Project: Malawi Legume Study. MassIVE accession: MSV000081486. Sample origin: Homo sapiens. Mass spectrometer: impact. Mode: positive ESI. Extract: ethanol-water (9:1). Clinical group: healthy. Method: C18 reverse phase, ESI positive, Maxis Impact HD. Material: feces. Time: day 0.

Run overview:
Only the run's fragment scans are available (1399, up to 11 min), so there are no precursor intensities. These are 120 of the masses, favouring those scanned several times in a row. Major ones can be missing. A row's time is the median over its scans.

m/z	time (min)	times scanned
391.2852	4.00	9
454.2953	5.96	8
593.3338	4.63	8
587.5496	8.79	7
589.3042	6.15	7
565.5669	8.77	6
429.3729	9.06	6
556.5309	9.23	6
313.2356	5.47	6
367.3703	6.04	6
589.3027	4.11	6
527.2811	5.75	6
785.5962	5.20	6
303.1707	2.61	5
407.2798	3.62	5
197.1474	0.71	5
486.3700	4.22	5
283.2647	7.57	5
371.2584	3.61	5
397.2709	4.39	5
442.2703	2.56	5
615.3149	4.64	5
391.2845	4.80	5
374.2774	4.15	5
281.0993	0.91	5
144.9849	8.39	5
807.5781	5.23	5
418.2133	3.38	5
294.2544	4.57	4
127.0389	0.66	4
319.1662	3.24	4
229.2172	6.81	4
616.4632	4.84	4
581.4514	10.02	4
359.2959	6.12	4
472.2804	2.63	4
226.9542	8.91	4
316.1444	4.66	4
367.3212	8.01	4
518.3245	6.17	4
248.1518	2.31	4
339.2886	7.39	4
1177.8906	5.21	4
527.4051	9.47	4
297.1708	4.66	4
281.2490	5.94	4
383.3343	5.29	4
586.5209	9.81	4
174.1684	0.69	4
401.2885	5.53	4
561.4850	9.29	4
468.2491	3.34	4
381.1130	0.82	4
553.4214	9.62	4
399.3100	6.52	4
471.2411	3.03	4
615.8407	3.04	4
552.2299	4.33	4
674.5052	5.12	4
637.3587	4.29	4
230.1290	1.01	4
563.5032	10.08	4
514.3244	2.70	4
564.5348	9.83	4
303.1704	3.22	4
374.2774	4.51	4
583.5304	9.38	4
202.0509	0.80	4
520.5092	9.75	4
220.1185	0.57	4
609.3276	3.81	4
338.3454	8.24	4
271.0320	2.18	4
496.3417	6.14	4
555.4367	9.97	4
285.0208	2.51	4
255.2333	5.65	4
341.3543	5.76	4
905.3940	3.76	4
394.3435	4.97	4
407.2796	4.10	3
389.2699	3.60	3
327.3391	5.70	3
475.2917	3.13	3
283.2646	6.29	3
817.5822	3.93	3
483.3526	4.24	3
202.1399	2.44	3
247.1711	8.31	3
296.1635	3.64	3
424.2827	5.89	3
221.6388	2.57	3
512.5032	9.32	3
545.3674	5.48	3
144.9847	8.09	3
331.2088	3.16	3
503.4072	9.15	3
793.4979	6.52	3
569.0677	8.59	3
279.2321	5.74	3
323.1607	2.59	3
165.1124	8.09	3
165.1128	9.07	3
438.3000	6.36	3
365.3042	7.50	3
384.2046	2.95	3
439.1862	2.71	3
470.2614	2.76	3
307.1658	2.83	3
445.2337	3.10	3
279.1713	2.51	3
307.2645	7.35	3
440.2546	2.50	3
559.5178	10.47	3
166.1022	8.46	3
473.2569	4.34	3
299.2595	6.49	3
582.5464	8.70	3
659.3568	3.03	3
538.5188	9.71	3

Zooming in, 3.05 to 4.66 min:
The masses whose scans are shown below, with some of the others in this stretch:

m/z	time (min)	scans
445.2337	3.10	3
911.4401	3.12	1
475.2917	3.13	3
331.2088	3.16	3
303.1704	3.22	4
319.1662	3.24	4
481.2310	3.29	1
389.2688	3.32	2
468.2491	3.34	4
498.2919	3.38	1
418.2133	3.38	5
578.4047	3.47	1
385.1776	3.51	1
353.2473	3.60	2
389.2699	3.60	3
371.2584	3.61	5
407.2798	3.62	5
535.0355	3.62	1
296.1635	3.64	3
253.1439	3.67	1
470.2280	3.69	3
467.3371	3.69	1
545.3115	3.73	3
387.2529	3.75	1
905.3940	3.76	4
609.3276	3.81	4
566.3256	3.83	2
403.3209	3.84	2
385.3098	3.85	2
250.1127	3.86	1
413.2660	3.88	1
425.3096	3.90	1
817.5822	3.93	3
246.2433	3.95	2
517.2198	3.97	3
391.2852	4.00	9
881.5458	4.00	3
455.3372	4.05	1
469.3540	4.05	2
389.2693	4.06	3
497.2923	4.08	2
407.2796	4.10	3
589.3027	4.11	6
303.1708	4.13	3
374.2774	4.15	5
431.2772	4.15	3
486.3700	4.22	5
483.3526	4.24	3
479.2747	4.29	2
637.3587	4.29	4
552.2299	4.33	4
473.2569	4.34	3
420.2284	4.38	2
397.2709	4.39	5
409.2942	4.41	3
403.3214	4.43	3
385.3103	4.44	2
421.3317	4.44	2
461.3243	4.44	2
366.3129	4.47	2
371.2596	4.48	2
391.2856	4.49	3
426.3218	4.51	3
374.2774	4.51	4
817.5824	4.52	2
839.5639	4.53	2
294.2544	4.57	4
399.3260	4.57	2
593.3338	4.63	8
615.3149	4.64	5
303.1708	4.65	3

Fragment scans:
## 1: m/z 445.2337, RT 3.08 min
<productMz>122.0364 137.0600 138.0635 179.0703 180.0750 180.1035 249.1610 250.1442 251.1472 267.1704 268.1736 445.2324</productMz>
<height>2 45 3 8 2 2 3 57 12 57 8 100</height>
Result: Tentatively JBIR-94, COc1cc(CCC(=O)NCCCCNC(=O)CCc2ccc(O)c(OC)c2)ccc1O (C24H32N2O6, [M+H]+). Likely class: Phenols.
Peaks: 137.0600 = C8H9O2+; 179.0703 = C10H11O3+; 249.1610 = C14H21N2O2+; 250.1442 = C14H20NO3+; 267.1704 = C14H23N2O3+; 445.2324 = C24H33N2O6+ (precursor)
Structure candidates for C24H32N2O6 [M+H]+, most likely first: JBIR-94, COc1cc(CCC(=O)NCCCCNC(=O)CCc2ccc(O)c(OC)c2)ccc1O (0.67); not listed (0.33)

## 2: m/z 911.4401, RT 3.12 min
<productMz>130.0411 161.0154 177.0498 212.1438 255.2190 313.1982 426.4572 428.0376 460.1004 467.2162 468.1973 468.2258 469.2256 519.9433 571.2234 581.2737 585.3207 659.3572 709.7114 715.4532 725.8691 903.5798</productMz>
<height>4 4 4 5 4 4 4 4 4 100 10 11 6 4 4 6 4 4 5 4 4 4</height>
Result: Comes out with scan 1, and together they fit one molecule, C24H32N2O6, as [M+H]+ there and [2M+Na]+ here. Tentatively JBIR-94, COc1cc(CCC(=O)NCCCCNC(=O)CCc2ccc(O)c(OC)c2)ccc1O (C24H32N2O6, [2M+Na]+). Likely class: Phenols. This ion alone may not settle the call.
Peaks: 212.1438 = C15H18N+

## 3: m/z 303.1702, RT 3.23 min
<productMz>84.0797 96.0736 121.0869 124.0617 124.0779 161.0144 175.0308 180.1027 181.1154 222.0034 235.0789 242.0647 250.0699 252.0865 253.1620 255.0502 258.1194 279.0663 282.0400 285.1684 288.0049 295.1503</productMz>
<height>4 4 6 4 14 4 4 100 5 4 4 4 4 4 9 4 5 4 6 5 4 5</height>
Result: Tentative composition C17H23N2O3+.
Peaks: 84.0797 = C5H10N+; 121.0869 = C5H13O3+; 180.1027 = C10H14NO2+

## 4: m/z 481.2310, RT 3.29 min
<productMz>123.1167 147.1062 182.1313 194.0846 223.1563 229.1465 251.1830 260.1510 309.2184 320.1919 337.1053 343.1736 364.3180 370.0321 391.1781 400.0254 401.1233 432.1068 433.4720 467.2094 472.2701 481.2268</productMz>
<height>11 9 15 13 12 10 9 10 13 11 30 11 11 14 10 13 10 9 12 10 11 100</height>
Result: Tentative composition C25H34N2NaO6+. This ion alone may not settle the call.
Peaks: 123.1167 = C9H15+; 260.1510 = C12H22NO5+; 337.1053 = C18H18NaO5+; 481.2268 = C25H34N2NaO6+ (precursor)

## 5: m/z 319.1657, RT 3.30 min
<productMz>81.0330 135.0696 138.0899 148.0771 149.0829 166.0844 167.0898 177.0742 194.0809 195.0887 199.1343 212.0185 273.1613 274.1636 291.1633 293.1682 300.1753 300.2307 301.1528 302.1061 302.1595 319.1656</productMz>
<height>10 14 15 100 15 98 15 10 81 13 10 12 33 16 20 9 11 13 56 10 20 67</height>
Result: Ion C17H23N2O4+, likely [M+H]+ of C17H22N2O4; structure open.
Peaks: 81.0330 = C5H5O+; 148.0771 = C9H10NO+; 194.0809 = C10H12NO3+; 199.1343 = C11H19O3+; 273.1613 = C16H21N2O2+ (loss of CH2O2); 301.1528 = C17H21N2O3+ (loss of H2O); 319.1656 = C17H23N2O4+ (precursor)
Structure candidates for C17H22N2O4 [M+H]+, most likely first: CCc1c(Cc2[nH]c(C(=O)O)c(C)c2CC)[nH]c(C(=O)O)c1C (0.14); not listed (0.86)

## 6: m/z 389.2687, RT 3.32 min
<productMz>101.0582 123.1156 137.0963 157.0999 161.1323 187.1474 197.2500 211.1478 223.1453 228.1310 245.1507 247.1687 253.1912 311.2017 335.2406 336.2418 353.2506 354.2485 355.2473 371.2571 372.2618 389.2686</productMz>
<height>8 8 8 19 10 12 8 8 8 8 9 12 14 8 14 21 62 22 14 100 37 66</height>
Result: The ion is C24H37O4+. This scan alone may not settle the call.

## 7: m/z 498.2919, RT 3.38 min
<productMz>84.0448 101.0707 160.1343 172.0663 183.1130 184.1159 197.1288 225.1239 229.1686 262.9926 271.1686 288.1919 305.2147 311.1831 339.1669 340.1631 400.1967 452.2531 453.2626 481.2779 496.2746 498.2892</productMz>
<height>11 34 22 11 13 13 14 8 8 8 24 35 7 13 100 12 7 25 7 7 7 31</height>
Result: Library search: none. No formula scored well. By mass alone: 160.1343 C8H18NO2+, 101.0707 C4H9N2O+, 84.0448 C4H6NO+.

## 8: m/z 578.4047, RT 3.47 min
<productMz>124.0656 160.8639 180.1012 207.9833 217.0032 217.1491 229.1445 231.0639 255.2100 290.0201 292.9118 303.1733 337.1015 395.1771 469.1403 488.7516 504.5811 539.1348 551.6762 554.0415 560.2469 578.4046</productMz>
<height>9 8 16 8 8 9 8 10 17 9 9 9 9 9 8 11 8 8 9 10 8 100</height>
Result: Tentative composition C33H56NO7+. This scan alone may not settle the call.

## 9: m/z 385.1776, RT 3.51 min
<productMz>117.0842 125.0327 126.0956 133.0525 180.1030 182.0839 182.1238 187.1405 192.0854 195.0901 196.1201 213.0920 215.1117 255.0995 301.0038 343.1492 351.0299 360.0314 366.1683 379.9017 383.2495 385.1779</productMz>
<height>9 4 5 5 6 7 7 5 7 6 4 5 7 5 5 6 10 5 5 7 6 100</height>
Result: Tentative composition C21H25N2O5+. This scan alone may not settle the call.

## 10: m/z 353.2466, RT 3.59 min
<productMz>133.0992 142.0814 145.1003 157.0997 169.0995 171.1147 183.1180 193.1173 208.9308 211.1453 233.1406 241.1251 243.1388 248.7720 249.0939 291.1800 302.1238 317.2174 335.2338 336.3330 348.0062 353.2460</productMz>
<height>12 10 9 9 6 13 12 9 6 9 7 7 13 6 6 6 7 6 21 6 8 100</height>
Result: Tentative composition C24H33O2+.

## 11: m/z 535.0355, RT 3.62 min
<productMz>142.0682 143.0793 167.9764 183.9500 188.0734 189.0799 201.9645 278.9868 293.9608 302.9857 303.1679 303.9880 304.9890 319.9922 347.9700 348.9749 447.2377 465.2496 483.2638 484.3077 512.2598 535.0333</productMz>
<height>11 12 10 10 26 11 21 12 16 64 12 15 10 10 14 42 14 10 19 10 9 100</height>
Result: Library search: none. No formula scored well.

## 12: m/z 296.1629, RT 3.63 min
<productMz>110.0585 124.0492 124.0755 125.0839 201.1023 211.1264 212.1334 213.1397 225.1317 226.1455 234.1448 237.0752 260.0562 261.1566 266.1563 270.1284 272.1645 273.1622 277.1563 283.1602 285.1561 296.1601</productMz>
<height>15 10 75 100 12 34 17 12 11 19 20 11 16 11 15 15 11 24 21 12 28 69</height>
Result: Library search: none. Tentative formulas, best first: C12H27NO5P+, score 0.14.

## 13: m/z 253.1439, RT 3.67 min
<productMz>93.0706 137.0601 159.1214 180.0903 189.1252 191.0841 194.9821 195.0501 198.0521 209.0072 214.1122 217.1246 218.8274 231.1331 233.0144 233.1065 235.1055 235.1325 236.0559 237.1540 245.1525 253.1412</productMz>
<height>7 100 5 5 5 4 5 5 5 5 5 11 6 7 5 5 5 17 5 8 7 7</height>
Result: Tentative composition C14H21O4+.
Peaks: 93.0706 = C7H9+; 137.0601 = C8H9O2+; 235.1325 = C14H19O3+ (loss of H2O); 253.1412 = C14H21O4+ (precursor)

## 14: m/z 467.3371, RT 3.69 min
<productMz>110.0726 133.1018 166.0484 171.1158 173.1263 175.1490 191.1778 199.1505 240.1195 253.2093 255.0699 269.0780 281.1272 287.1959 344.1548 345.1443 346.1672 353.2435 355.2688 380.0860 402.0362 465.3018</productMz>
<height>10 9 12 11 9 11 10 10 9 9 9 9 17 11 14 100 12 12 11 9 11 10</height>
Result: Tentative composition C27H47O6+. This scan alone may not settle the call. Some main peaks are unassigned, so the spectrum may be mixed.

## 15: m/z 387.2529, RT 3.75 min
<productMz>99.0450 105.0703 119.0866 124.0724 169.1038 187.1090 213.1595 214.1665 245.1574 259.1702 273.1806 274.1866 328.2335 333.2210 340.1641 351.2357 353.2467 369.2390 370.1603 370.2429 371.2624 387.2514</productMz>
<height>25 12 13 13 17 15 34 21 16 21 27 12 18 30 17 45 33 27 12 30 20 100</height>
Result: Ion C24H35O4+, likely [M+H]+ of C24H34O4; structure open.

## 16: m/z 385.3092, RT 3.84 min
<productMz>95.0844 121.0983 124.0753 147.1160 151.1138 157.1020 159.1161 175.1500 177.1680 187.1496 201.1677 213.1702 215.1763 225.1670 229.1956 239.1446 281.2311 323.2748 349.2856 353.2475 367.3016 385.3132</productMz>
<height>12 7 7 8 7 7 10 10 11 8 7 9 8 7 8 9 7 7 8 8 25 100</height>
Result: Tentative composition C26H41O2+.

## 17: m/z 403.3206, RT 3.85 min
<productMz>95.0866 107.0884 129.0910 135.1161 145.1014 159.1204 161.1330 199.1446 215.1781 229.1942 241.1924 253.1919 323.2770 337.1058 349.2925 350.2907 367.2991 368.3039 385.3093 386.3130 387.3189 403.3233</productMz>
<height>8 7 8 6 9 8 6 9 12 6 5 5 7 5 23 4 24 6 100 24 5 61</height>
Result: [M+H-2H2O]+ of C26H46O5; a weak lead is CC(CCC(O)CCO)C1CCC2C3C(O)CC4CC(O)CCC4(C)C3CC(O)C12C or something close to it. Likely class: Steroids and steroid derivatives.
Peaks: 95.0866 = C7H11+; 129.0910 = C7H13O2+; 135.1161 = C10H15+; 145.1014 = C11H13+; 161.1330 = C12H17+; 215.1781 = C16H23+; 229.1942 = C17H25+; 367.2991 = C26H39O+ (loss of 2 H2O); 385.3093 = C26H41O2+ (loss of H2O); 403.3233 = C26H43O3+ (precursor)

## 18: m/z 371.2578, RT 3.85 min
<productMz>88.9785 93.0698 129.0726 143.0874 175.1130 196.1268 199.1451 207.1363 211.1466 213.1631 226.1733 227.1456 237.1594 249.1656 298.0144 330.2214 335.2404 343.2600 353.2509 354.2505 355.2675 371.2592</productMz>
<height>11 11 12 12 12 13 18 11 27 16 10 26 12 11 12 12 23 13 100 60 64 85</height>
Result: The ion is C24H35O3+. This scan alone may not settle the call.

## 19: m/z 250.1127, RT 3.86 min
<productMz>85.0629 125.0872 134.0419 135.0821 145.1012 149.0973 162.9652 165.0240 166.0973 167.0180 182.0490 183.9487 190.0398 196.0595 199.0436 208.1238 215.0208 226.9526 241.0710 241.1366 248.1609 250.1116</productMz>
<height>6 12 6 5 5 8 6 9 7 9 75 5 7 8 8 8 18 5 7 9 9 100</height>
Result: Tentative composition C11H16N5S+. This scan alone may not settle the call.

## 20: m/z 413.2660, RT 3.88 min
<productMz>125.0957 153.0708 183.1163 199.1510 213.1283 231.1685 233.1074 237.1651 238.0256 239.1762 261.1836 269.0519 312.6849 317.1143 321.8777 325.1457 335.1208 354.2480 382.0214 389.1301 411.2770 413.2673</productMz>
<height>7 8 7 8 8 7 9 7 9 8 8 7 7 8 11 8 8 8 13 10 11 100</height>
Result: The ion is C24H38NaO4+. This ion alone may not settle the call.

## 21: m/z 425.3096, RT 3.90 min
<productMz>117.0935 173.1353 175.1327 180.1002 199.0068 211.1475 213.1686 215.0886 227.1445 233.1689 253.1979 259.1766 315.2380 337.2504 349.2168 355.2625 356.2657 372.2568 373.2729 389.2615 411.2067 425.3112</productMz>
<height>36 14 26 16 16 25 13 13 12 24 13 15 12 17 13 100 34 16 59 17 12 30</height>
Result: Tentative composition C21H45O8+. This scan alone may not settle the call. Some main peaks are unassigned, so the spectrum may be mixed.

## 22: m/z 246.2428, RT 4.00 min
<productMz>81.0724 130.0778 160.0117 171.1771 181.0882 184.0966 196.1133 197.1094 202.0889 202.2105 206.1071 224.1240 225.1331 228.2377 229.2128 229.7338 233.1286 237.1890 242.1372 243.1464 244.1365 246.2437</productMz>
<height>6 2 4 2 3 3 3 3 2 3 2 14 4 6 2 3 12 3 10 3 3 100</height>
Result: Tentative composition C14H32NO2+.

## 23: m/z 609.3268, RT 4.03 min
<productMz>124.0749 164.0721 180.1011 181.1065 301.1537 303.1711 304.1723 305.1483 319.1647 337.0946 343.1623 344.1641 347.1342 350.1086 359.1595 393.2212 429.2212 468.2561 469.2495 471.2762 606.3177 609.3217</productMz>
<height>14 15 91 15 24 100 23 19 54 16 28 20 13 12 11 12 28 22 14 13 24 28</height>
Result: Tentative composition C33H45N4O7+. This scan alone may not settle the call.
Peaks: 124.0749 = C7H10NO+; 180.1011 = C10H14NO2+; 301.1537 = C17H21N2O3+; 303.1711 = C17H23N2O3+; 305.1483 = C16H21N2O4+; 319.1647 = C17H23N2O4+; 337.0946 = C17H13N4O4+; 343.1623 = C14H23N4O6+; 344.1641 = C23H22NO2+; 347.1342 = C16H19N4O5+; 359.1595 = C19H23N2O5+; 468.2561 = C31H34NO3+; 469.2495 = C30H33N2O3+; 609.3217 = C33H45N4O7+ (precursor)
Structure candidates for C33H44N4O7 [M+H]+, most likely first: CCC1=C(C)C(Cc2[nH]c(Cc3[nH]c(CC4NC(=O)C(C)=C4CCO)c(C)c3CCC(=O)O)c(CCC(=O)O)c2C)NC1=O (0.19); CC=C1C(=O)NC(Cc2[nH]c(Cc3[nH]c(=CC4NC(=O)C(C)C4CC)c(=CO)c3CCC(=O)O)c(CCC(=O)O)c2C)C1C (0.03); CCC1C(=O)NC(Cc2[nH]c(Cc3[nH]c(C=C4NC(=O)C(C)C4CC)c(C)c3CCC(=O)O)c(CCC(=O)O)c2C)C1=CO (0.03); not listed (0.75)

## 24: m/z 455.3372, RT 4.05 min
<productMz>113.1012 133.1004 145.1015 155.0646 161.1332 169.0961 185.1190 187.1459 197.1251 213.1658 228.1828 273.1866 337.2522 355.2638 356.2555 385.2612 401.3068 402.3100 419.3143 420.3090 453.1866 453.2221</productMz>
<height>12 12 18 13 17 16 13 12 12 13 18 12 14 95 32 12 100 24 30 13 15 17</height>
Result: Tentative composition C26H47O6+.
Peaks: 133.1004 = C10H13+; 145.1015 = C11H13+; 161.1332 = C12H17+; 337.2522 = C24H33O+; 355.2638 = C24H35O2+; 385.2612 = C21H37O6+ (loss of C5H10); 401.3068 = C26H41O3+ (loss of 3 H2O); 419.3143 = C26H43O4+ (loss of 2 H2O)
Structure candidates for C26H46O6 [M+H]+, most likely first: 27-Norcholestanehexol, CC(CCC(O)C(O)CO)C1CCC2C3C(O)CC4CC(O)CCC4(C)C3CC(O)C12C (0.21); not listed (0.79)

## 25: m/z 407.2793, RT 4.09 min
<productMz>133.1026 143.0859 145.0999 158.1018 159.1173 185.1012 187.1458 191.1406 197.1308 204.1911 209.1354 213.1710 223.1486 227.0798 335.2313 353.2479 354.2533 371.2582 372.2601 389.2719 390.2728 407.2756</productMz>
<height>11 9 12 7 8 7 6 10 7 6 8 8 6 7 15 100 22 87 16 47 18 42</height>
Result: Likely 3-alpha-7-beta-12-keto, CC(CCC(=O)O)C1CCC2C3C(O)CC4CC(O)CCC4(C)C3CC(=O)C12C or a close isomer (C24H38O5, [M+H]+). Likely class: Steroids and steroid derivatives. This scan alone may not settle the call.
Peaks: 143.0859 = C11H11+; 159.1173 = C12H15+; 223.1486 = C17H19+; 353.2479 = C24H33O2+ (loss of 3 H2O); 371.2582 = C24H35O3+ (loss of 2 H2O); 389.2719 = C24H37O4+ (loss of H2O)
Structure candidates for C24H38O5 [M+H]+, most likely first: 3-alpha-7-beta-12-keto, CC(CCC(=O)O)C1CCC2C3C(O)CC4CC(O)CCC4(C)C3CC(=O)C12C (0.23); CC(CCC(=O)O)C1CCC2C3C(=O)CC4CC(O)CCC4(C)C3C(O)CC12C (0.08); 3alpha,12beta-Dihydroxy-11-oxo-5beta-cholan-24-oic Acid, CC(CCC(=O)O)C1CCC2C3CCC4CC(O)CCC4(C)C3C(=O)C(O)C12C (0.07); CC(CCC(=O)O)C1CC(=O)C2C3CCC4CC(O)CCC4(C)C3CC(O)C12C (0.03); not listed (0.59)

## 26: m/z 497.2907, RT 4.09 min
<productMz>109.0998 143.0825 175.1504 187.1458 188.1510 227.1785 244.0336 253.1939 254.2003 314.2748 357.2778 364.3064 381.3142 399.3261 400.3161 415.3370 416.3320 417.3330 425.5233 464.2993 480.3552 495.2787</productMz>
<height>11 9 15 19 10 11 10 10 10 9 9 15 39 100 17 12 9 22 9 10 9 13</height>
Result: The ion is C27H45O6S+. This scan alone may not settle the call.

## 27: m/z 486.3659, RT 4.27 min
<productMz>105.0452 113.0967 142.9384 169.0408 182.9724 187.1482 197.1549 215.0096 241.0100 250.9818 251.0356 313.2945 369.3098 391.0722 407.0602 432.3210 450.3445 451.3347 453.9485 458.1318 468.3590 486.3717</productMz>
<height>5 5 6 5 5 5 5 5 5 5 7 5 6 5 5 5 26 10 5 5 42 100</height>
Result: Tentative composition C29H48N3O3+. This scan alone may not settle the call.
Peaks: 105.0452 = C6H5N2+; 113.0967 = C7H13O+; 187.1482 = C14H19+; 197.1549 = C12H21O2+; 369.3098 = C21H41N2O3+; 432.3210 = C25H42N3O3+ (loss of C4H6); 451.3347 = C29H43N2O2+ (loss of H2O + NH3); 468.3590 = C29H46N3O2+ (loss of H2O); 486.3717 = C29H48N3O3+ (precursor)

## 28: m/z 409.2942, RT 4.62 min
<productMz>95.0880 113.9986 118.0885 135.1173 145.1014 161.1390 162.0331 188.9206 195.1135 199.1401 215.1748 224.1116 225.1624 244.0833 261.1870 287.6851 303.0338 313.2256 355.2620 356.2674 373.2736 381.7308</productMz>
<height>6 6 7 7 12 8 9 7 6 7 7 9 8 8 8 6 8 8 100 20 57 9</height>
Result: Ion C24H41O5+, likely [M+H]+ of C24H40O5; structure open. Likely class: Steroids and steroid derivatives.
Peaks: 135.1173 = C10H15+; 145.1014 = C11H13+; 261.1870 = C17H25O2+; 355.2620 = C24H35O2+ (loss of 3 H2O); 373.2736 = C24H37O3+ (loss of 2 H2O)
Structure candidates for C24H40O5 [M+H]+, most likely first: Muricholic acid, CC(CCC(=O)O)C1CCC2C3C(O)C(O)C4CC(O)CCC4(C)C3CCC12C (0.10); cholic acid, CC(CCC(=O)O)C1CCC2C3C(O)CC4CC(O)CCC4(C)C3CC(O)C12C (0.04); not listed (0.86)

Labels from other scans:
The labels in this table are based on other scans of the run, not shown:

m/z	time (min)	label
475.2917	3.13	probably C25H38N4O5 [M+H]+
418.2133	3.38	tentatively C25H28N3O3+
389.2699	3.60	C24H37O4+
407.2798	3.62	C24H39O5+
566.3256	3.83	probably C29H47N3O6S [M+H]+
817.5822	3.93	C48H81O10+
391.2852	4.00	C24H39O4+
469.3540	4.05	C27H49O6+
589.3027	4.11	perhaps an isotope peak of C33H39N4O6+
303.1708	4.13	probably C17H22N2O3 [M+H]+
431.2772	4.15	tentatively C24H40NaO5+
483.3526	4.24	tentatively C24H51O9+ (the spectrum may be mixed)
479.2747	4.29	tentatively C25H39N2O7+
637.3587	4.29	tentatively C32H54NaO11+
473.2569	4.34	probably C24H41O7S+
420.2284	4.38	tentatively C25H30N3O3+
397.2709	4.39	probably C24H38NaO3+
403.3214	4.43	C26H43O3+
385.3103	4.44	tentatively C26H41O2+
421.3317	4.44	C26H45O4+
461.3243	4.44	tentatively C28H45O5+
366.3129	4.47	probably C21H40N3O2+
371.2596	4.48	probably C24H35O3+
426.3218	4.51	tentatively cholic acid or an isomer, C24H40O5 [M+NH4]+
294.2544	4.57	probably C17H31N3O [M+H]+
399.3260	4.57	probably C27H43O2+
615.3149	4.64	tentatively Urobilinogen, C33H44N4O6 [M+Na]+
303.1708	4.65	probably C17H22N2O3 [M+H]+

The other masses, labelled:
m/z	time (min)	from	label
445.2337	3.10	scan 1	tentatively JBIR-94, C24H32N2O6 [M+H]+
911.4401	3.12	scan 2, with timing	probably [2M+Na]+ of the molecule that gives 445.2337 (tentatively JBIR-94)
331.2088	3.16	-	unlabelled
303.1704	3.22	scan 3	tentatively C17H23N2O3+
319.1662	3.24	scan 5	probably C17H22N2O4 [M+H]+
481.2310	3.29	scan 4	tentatively C25H34N2NaO6+
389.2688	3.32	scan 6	probably C24H37O4+
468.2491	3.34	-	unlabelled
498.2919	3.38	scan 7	unlabelled
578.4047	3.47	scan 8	tentatively C33H56NO7+
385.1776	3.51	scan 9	tentatively C21H25N2O5+
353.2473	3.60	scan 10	tentatively C24H33O2+
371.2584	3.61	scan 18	probably C24H35O3+
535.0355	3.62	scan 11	unlabelled
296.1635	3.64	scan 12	unlabelled
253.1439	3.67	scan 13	tentatively C14H21O4+
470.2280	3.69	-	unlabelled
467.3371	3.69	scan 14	tentatively C27H47O6+ (the spectrum may be mixed)
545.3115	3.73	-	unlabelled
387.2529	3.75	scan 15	probably C24H34O4 [M+H]+
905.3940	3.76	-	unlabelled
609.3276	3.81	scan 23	tentatively C33H45N4O7+
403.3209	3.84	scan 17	tentatively CC(CCC(O)CCO)C1CCC2C3C(O)CC4CC(O)CCC4(C)C3CC(O)C12C or an isomer, C26H46O5 [M+H-2H2O]+
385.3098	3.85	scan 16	tentatively C26H41O2+
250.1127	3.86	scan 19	tentatively C11H16N5S+
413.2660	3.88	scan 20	probably C24H38NaO4+
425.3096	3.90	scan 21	tentatively C21H45O8+ (the spectrum may be mixed)
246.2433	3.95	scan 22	tentatively C14H32NO2+
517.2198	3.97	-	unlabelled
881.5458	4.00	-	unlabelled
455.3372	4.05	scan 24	tentatively C26H47O6+
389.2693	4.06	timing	probably [M+H-H2O]+ of the molecule that gives 407.2796 (likely 3-alpha-7-beta-12-keto or an isomer)
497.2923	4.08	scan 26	probably C27H45O6S+
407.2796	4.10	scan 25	likely 3-alpha-7-beta-12-keto or an isomer, C24H38O5 [M+H]+
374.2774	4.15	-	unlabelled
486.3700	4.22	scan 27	tentatively C29H48N3O3+
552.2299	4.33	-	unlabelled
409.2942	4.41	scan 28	probably C24H40O5 [M+H]+
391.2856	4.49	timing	probably [M+H-H2O]+ of the molecule that gives 426.3218 (tentatively cholic acid or an isomer)
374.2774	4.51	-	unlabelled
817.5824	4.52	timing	probably [2M+H]+ of the molecule that gives 426.3218 (tentatively cholic acid or an isomer)
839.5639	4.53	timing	probably [2M+Na]+ of the molecule that gives 426.3218 (tentatively cholic acid or an isomer)
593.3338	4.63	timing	probably [M+H]+ of the molecule that gives 615.3149 (tentatively Urobilinogen)

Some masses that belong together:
- At 3.10 min, 2 masses probably come from one molecule, tentatively JBIR-94 (C24H32N2O6): 445.2337 [M+H]+ and 911.4401 [2M+Na]+.
- At 4.10 min, 2 masses probably come from one molecule, likely 3-alpha-7-beta-12-keto or an isomer (C24H38O5): 407.2796 [M+H]+ and 389.2693 [M+H-H2O]+.
- At 4.51 min, 4 masses probably come from one molecule, tentatively cholic acid or an isomer (C24H40O5): 426.3218 [M+NH4]+, 391.2856 [M+H-H2O]+, 817.5824 [2M+H]+ and 839.5639 [2M+Na]+.
- At 4.64 min, 2 masses probably come from one molecule, tentatively Urobilinogen (C33H44N4O6): 615.3149 [M+Na]+ and 593.3338 [M+H]+.